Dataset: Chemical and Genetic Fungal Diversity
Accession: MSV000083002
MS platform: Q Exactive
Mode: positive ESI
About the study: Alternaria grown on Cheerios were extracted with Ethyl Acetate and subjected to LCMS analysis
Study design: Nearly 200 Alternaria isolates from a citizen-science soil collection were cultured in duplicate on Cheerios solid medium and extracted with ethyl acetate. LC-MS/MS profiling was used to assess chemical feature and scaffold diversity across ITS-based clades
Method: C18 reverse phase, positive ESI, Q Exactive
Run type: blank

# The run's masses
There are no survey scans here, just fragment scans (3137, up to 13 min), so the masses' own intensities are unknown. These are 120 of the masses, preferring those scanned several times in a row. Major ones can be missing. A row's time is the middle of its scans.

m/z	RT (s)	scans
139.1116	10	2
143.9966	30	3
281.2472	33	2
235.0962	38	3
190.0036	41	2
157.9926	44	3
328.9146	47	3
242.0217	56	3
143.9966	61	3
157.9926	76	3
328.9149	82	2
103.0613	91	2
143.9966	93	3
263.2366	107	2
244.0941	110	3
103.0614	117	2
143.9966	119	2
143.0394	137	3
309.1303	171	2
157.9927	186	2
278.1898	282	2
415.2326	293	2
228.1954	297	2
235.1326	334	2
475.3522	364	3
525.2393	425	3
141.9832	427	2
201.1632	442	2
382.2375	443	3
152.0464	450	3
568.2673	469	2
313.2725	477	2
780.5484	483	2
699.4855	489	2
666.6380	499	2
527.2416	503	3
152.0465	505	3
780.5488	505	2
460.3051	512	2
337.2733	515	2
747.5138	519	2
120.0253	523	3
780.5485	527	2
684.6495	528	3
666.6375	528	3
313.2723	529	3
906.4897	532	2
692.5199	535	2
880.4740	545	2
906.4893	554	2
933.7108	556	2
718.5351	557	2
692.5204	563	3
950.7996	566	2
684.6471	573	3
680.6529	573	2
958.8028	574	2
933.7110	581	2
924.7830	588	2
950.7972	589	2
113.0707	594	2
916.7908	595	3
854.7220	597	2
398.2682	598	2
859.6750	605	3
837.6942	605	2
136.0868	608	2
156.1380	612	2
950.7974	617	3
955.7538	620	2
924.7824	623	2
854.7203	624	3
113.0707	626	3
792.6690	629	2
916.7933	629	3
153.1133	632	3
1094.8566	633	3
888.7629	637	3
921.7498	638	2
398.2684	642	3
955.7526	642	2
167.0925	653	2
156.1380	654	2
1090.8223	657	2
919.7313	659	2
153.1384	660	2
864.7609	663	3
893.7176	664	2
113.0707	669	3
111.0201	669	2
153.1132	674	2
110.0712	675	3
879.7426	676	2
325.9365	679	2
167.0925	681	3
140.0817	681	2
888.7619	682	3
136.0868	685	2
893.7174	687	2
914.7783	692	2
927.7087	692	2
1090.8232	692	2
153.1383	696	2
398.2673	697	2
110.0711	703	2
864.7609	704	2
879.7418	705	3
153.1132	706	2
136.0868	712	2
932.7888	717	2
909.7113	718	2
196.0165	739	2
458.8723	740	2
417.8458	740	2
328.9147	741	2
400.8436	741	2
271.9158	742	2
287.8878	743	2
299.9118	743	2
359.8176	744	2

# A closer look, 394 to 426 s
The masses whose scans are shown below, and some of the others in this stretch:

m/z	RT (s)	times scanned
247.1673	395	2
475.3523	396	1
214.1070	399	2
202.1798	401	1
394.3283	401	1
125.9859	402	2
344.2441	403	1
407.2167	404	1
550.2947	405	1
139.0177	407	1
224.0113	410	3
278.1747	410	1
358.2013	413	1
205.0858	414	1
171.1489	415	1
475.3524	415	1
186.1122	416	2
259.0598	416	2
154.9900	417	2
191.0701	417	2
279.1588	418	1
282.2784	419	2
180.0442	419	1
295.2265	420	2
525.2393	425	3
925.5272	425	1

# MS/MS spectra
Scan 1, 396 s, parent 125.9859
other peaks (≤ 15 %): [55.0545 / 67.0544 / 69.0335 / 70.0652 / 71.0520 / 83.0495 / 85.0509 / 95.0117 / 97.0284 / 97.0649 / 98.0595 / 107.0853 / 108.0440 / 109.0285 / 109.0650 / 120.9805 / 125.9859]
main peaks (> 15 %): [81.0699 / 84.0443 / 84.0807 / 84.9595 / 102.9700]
Likely calcium adduct ion: CaC3H4NO2+.

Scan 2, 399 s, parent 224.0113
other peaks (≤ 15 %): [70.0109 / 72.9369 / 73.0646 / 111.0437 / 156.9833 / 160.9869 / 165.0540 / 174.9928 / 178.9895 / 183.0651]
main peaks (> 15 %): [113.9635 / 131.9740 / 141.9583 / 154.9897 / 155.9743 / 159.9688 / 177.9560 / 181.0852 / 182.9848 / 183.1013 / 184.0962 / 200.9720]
Likely iron adduct ion: FeC7H10N3O2+.

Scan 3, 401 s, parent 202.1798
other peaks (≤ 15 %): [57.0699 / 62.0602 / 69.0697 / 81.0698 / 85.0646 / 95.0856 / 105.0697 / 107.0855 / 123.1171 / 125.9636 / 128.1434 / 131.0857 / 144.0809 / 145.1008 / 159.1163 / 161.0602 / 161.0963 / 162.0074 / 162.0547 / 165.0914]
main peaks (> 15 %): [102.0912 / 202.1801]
C11H24NO2+; most likely C11H23NO2 as [M+H]+. No structure assigned.
Peaks: 57.0699: C4H9+; 62.0602: C2H8NO+; 69.0697: C5H9+; 81.0698: C6H9+; 85.0646: C5H9O+; 95.0856: C7H11+; 102.0912: C5H12NO+; 105.0697: C8H9+; 107.0855: C8H11+; 123.1171: C9H15+; 128.1434: C8H18N+ (C3H6O2 lost); 202.1801: C11H24NO2+ precursor
Candidates for C11H23NO2 [M+H]+, with the chance of each: 4-Hydroxy-1-(2-hydroxyethyl)-2,2,6,6-tetramethylpiperidine, CC1(C)CC(O)CC(C)(C)N1CCO: 39%; other: 61%

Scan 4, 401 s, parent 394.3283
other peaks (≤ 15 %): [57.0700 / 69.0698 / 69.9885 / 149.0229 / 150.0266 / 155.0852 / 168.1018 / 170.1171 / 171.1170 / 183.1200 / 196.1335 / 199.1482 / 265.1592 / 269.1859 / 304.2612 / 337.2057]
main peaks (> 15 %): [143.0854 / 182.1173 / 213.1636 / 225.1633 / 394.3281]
Ion formula probably C22H45NNaO3+. Another ion of the same compound would help confirm this.

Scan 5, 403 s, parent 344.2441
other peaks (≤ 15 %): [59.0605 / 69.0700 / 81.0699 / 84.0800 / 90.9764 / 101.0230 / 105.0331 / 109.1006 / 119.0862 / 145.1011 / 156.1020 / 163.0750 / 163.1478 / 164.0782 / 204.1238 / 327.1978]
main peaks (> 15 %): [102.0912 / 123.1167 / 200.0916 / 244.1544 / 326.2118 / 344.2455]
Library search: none. Formula: undetermined. By mass alone: 156.1020 C8H14NO2+, 123.1167 C9H15+, 109.1006 C8H13+, 102.0912 C5H12NO+, 101.0230 C4H5O3+, 81.0699 C6H9+.

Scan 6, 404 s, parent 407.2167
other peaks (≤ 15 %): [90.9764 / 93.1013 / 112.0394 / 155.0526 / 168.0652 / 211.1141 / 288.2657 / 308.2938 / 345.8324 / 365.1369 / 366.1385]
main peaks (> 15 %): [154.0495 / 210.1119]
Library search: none. Ranked ion formulas (unconfirmed): C21H31N2O6+, score 0.36. By mass alone: 168.0652 C8H10NO3+, 154.0495 C7H8NO3+, 112.0394 C5H6NO2+.

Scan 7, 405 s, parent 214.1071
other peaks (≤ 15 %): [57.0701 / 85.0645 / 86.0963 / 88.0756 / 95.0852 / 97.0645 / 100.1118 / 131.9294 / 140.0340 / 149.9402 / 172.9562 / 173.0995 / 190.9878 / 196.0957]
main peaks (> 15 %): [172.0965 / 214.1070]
C10H16NO4+; most likely C10H15NO4 as [M+H]+. No structure assigned.
Peaks: 57.0701: C4H9+; 85.0645: C5H9O+; 86.0963: C5H12N+; 88.0756: C4H10NO+; 100.1118: C6H14N+; 140.0340: C6H6NO3+ (C4H10O lost); 172.0965: C8H14NO3+ (C2H2O lost); 196.0957: C10H14NO3+ (H2O lost); 214.1070: C10H16NO4+ precursor

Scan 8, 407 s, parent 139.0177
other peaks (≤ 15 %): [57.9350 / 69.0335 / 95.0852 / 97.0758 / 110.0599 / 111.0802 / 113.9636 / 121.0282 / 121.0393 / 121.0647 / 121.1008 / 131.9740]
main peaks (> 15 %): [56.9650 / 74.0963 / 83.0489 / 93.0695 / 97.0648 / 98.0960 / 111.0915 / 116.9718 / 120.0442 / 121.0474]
Likely calcium adduct ion: CaC4H7N2O+. A better scan would help confirm this.

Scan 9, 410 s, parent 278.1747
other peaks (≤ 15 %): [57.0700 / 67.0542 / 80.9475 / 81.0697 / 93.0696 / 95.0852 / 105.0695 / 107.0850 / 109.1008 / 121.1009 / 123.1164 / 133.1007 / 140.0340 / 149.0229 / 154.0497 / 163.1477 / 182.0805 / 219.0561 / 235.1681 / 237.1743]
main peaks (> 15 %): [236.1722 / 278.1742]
C16H24NO3+; most likely C16H23NO3 as [M+H]+. No structure assigned.
Peaks: 57.0700: C4H9+; 67.0542: C5H7+; 81.0697: C6H9+; 93.0696: C7H9+; 95.0852: C7H11+; 105.0695: C8H9+; 107.0850: C8H11+; 109.1008: C8H13+; 121.1009: C9H13+; 123.1164: C9H15+; 133.1007: C10H13+; 140.0340: C6H6NO3+; 149.0229: C8H5O3+; 154.0497: C7H8NO3+; 163.1477: C12H19+; 182.0805: C9H12NO3+ (C7H12 lost); 235.1681: C15H23O2+ (HNCO lost); 278.1742: C16H24NO3+ precursor
Candidates for C16H23NO3 [M+H]+, with the chance of each: Cordypyridone B, C=CC1(C)CC(C)CC(C)C1c1c(O)ccn(O)c1=O: 11%; C=CCC1CC(C)CC(C)C1c1c(O)ccn(O)c1=O: 4%; CC1CC(C)C2c3c(ccn(O)c3=O)OC(C)C2(C)C1: 3%; other: 82%

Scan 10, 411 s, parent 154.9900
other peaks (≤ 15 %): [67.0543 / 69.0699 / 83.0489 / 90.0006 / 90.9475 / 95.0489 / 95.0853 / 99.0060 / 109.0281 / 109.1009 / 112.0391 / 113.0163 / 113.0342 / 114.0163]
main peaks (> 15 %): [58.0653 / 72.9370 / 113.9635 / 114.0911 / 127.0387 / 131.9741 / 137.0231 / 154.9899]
Likely iron adduct ion: FeC4H7N2O+.

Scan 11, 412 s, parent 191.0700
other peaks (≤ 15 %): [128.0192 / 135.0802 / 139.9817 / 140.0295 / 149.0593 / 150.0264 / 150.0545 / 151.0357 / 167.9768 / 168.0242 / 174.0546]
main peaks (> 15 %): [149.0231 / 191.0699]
The ion is C11H11O3+. A better scan would help confirm this.
Peaks: 149.0231: C8H5O3+ (C3H6 lost); 191.0699: C11H11O3+ precursor
Candidates for C11H12O4 [M+H-H2O]+, with the chance of each: 2-propoxycarbonylbenzoic acid, CCCOC(=O)c1ccccc1C(=O)O: 36%; other: 64%

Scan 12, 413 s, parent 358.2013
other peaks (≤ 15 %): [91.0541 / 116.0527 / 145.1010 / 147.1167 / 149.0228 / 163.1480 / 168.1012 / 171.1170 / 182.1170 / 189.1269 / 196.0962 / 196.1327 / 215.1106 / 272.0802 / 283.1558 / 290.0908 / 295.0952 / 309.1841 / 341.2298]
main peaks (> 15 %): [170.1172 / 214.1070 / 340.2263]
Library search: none. Formula: undetermined. By mass alone: 171.1170 C13H15+, 170.1172 C9H16NO2+, 163.1480 C12H19+, 145.1010 C11H13+, 91.0541 C7H7+.

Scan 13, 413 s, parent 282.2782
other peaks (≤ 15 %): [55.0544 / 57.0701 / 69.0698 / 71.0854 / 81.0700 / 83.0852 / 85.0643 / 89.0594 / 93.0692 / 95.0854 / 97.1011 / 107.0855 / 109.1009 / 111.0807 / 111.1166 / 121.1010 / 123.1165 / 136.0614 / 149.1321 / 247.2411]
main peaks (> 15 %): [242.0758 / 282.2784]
The ion is C18H36NO+.
Peaks: 55.0544: C4H7+; 57.0701: C4H9+; 69.0698: C5H9+; 71.0854: C5H11+; 81.0700: C6H9+; 83.0852: C6H11+; 85.0643: C5H9O+; 93.0692: C7H9+; 95.0854: C7H11+; 97.1011: C7H13+; 107.0855: C8H11+; 109.1009: C8H13+; 111.0807: C7H11O+; 111.1166: C8H15+; 121.1010: C9H13+; 123.1165: C9H15+; 149.1321: C11H17+; 247.2411: C18H31+ (H2O + NH3 lost); 282.2784: C18H36NO+ precursor

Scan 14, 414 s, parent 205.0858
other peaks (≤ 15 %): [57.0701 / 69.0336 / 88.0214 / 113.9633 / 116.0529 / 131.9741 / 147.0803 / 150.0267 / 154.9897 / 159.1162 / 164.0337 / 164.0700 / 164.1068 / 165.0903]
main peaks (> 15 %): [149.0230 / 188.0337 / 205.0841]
The ion is C12H13O3+.
Peaks: 57.0701: C4H9+; 149.0230: C8H5O3+ (C4H8 lost); 205.0841: C12H13O3+ precursor

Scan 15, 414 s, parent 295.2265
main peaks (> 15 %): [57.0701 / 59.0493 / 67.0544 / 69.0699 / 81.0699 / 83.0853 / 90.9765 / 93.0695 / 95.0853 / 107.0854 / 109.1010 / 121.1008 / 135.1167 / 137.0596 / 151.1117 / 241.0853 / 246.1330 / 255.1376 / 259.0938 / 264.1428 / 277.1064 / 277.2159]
C18H31O3+; most likely C18H30O3 as [M+H]+. No structure assigned.
Peaks: 57.0701: C4H9+; 59.0493: C3H7O+; 67.0544: C5H7+; 69.0699: C5H9+; 81.0699: C6H9+; 83.0853: C6H11+; 93.0695: C7H9+; 95.0853: C7H11+; 107.0854: C8H11+; 109.1010: C8H13+; 121.1008: C9H13+; 135.1167: C10H15+; 137.0596: C8H9O2+; 151.1117: C10H15O+; 277.2159: C18H29O2+ (H2O lost)

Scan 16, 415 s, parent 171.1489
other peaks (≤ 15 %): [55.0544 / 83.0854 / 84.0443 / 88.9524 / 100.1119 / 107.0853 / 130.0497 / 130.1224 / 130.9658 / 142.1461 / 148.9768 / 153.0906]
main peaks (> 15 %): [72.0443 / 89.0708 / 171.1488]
C9H19N2O+; most likely C9H18N2O as [M+H]+. No structure assigned.
Peaks: 72.0443: C3H6NO+ (C6H13N lost); 83.0854: C6H11+ (C3H8N2O lost); 89.0708: C3H9N2O+ (C6H10 lost); 100.1119: C6H14N+ (C3H5NO lost); 171.1488: C9H19N2O+ precursor
Candidates for C9H18N2O [M+H]+, with the chance of each: 3-Cyclohexyl-1,1-dimethylurea, CN(C)C(=O)NC1CCCCC1: 27%; other: 73%

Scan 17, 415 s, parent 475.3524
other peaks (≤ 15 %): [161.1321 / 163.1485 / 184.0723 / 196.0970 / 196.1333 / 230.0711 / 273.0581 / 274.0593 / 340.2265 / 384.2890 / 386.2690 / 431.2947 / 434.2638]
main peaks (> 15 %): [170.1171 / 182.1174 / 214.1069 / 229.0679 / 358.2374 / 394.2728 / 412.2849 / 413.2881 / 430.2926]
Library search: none. Ranked ion formulas (unconfirmed): C28H47N2O4+, score 0.50. The first would be C28H46N2O4 as [M+H]+. Assuming C28H47N2O4+: fragments: 412.2849 C26H38NO3+, 394.2728 C26H36NO2+, 386.2690 C24H36NO3+, 384.2890 C25H38NO2+, 358.2374 C22H32NO3+, 214.1069 C10H16NO4+, 196.1333 C11H18NO2+, 196.0970 C10H14NO3+, 182.1174 C10H16NO2+, 170.1171 C9H16NO2+, 163.1485 C12H19+, 161.1321 C12H17+.

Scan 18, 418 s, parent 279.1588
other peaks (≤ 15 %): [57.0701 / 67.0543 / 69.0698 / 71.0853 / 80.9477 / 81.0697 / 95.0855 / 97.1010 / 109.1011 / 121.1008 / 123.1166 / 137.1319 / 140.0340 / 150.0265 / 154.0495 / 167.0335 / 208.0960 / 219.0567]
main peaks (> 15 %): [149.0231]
C16H22O4, [M+H]+: Dibutyl phthalate or an isomer (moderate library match). CCCCOC(=O)c1ccccc1C(=O)OCCCC.
Peaks: 57.0701: C4H9+; 67.0543: C5H7+; 69.0698: C5H9+; 81.0697: C6H9+; 95.0855: C7H11+; 109.1011: C8H13+; 121.1008: C9H13+; 123.1166: C9H15+; 149.0231: C8H5O3+; 167.0335: C8H7O4+

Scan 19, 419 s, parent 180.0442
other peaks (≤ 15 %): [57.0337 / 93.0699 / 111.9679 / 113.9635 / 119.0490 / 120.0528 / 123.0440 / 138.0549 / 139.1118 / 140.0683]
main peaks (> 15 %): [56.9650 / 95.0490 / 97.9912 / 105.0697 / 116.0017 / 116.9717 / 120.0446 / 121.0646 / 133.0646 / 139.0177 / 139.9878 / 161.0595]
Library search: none. Formula: undetermined. By mass alone: 105.0697 C8H9+, 57.0337 C3H5O+.

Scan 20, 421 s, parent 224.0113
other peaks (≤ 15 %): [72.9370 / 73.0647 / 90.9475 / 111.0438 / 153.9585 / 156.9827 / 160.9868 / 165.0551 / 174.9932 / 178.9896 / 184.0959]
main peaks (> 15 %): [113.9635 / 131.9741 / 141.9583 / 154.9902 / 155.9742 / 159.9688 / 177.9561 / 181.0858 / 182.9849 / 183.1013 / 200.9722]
Likely iron adduct ion: FeC7H10N3O2+.

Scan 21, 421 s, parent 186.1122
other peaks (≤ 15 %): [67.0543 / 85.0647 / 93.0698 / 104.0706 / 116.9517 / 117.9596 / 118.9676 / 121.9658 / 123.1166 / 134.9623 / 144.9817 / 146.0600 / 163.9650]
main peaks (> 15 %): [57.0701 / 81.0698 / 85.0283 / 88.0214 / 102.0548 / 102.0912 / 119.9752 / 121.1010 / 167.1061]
C9H16NO3+; most likely C9H15NO3 as [M+H]+. No structure assigned.
Peaks: 57.0701: C4H9+; 67.0543: C5H7+; 81.0698: C6H9+; 85.0283: C4H5O2+; 85.0647: C5H9O+; 93.0698: C7H9+ (C2H7NO3 lost); 102.0548: C4H8NO2+ (C5H8O lost); 102.0912: C5H12NO+ (C4H4O2 lost); 104.0706: C4H10NO2+ (C5H6O lost)
Candidates for C9H15NO3 [M+H]+, with the chance of each: 2-methyl-N-(3-oxobutanoyl)butanamide, CCC(C)C(=O)NC(=O)CC(C)=O: 4%; N-(3-oxobutanoyl)pentanamide, CCCCC(=O)NC(=O)CC(C)=O: 3%; CC(=O)CC(=O)NC(=O)CC(C)C (in silico): 3%; other: 90%

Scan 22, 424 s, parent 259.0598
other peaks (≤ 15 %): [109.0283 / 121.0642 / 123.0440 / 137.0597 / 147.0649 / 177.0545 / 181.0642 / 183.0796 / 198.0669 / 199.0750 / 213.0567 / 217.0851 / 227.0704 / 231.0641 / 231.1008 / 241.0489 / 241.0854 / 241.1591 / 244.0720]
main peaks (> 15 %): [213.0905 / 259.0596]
Ion formula probably C14H11O5+.

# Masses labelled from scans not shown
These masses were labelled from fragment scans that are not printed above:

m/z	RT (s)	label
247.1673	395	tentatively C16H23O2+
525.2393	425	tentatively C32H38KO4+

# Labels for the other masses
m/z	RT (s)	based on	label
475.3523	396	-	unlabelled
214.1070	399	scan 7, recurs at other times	probably C10H15NO4 [M+H]+ (perhaps background, or a peak's tail)
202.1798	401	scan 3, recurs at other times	probably C11H23NO2 [M+H]+ (perhaps background, or a peak's tail)
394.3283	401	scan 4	tentatively C22H45NNaO3+
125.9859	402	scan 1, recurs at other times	probably a calcium adduct ion (perhaps background, or a peak's tail)
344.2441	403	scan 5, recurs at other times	unlabelled (perhaps background, or a peak's tail)
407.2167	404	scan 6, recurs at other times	unlabelled (perhaps background, or a peak's tail)
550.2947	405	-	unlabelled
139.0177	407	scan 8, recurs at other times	probably a calcium adduct ion (perhaps background, or a peak's tail)
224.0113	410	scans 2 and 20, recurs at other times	probably an iron adduct ion (perhaps background, or a peak's tail)
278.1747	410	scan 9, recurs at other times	probably C16H23NO3 [M+H]+ (perhaps background, or a peak's tail)
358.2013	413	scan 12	unlabelled
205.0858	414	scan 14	C12H13O3+
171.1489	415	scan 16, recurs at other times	probably C9H18N2O [M+H]+ (perhaps background, or a peak's tail)
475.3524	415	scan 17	unlabelled
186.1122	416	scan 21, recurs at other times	probably C9H15NO3 [M+H]+ (perhaps background, or a peak's tail)
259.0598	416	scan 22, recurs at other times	tentatively C14H11O5+ (perhaps background, or a peak's tail)
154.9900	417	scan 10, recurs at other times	probably an iron adduct ion (perhaps background, or a peak's tail)
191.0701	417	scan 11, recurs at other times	probably C11H11O3+ (perhaps background, or a peak's tail)
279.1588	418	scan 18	tentatively Dibutyl phthalate or an isomer, C16H22O4 [M+H]+, usually a lab contaminant
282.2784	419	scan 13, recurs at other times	C18H36NO+ (perhaps background, or a peak's tail)
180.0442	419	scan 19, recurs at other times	unlabelled (perhaps background, or a peak's tail)
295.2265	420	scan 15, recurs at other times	probably C18H30O3 [M+H]+ (perhaps background, or a peak's tail)
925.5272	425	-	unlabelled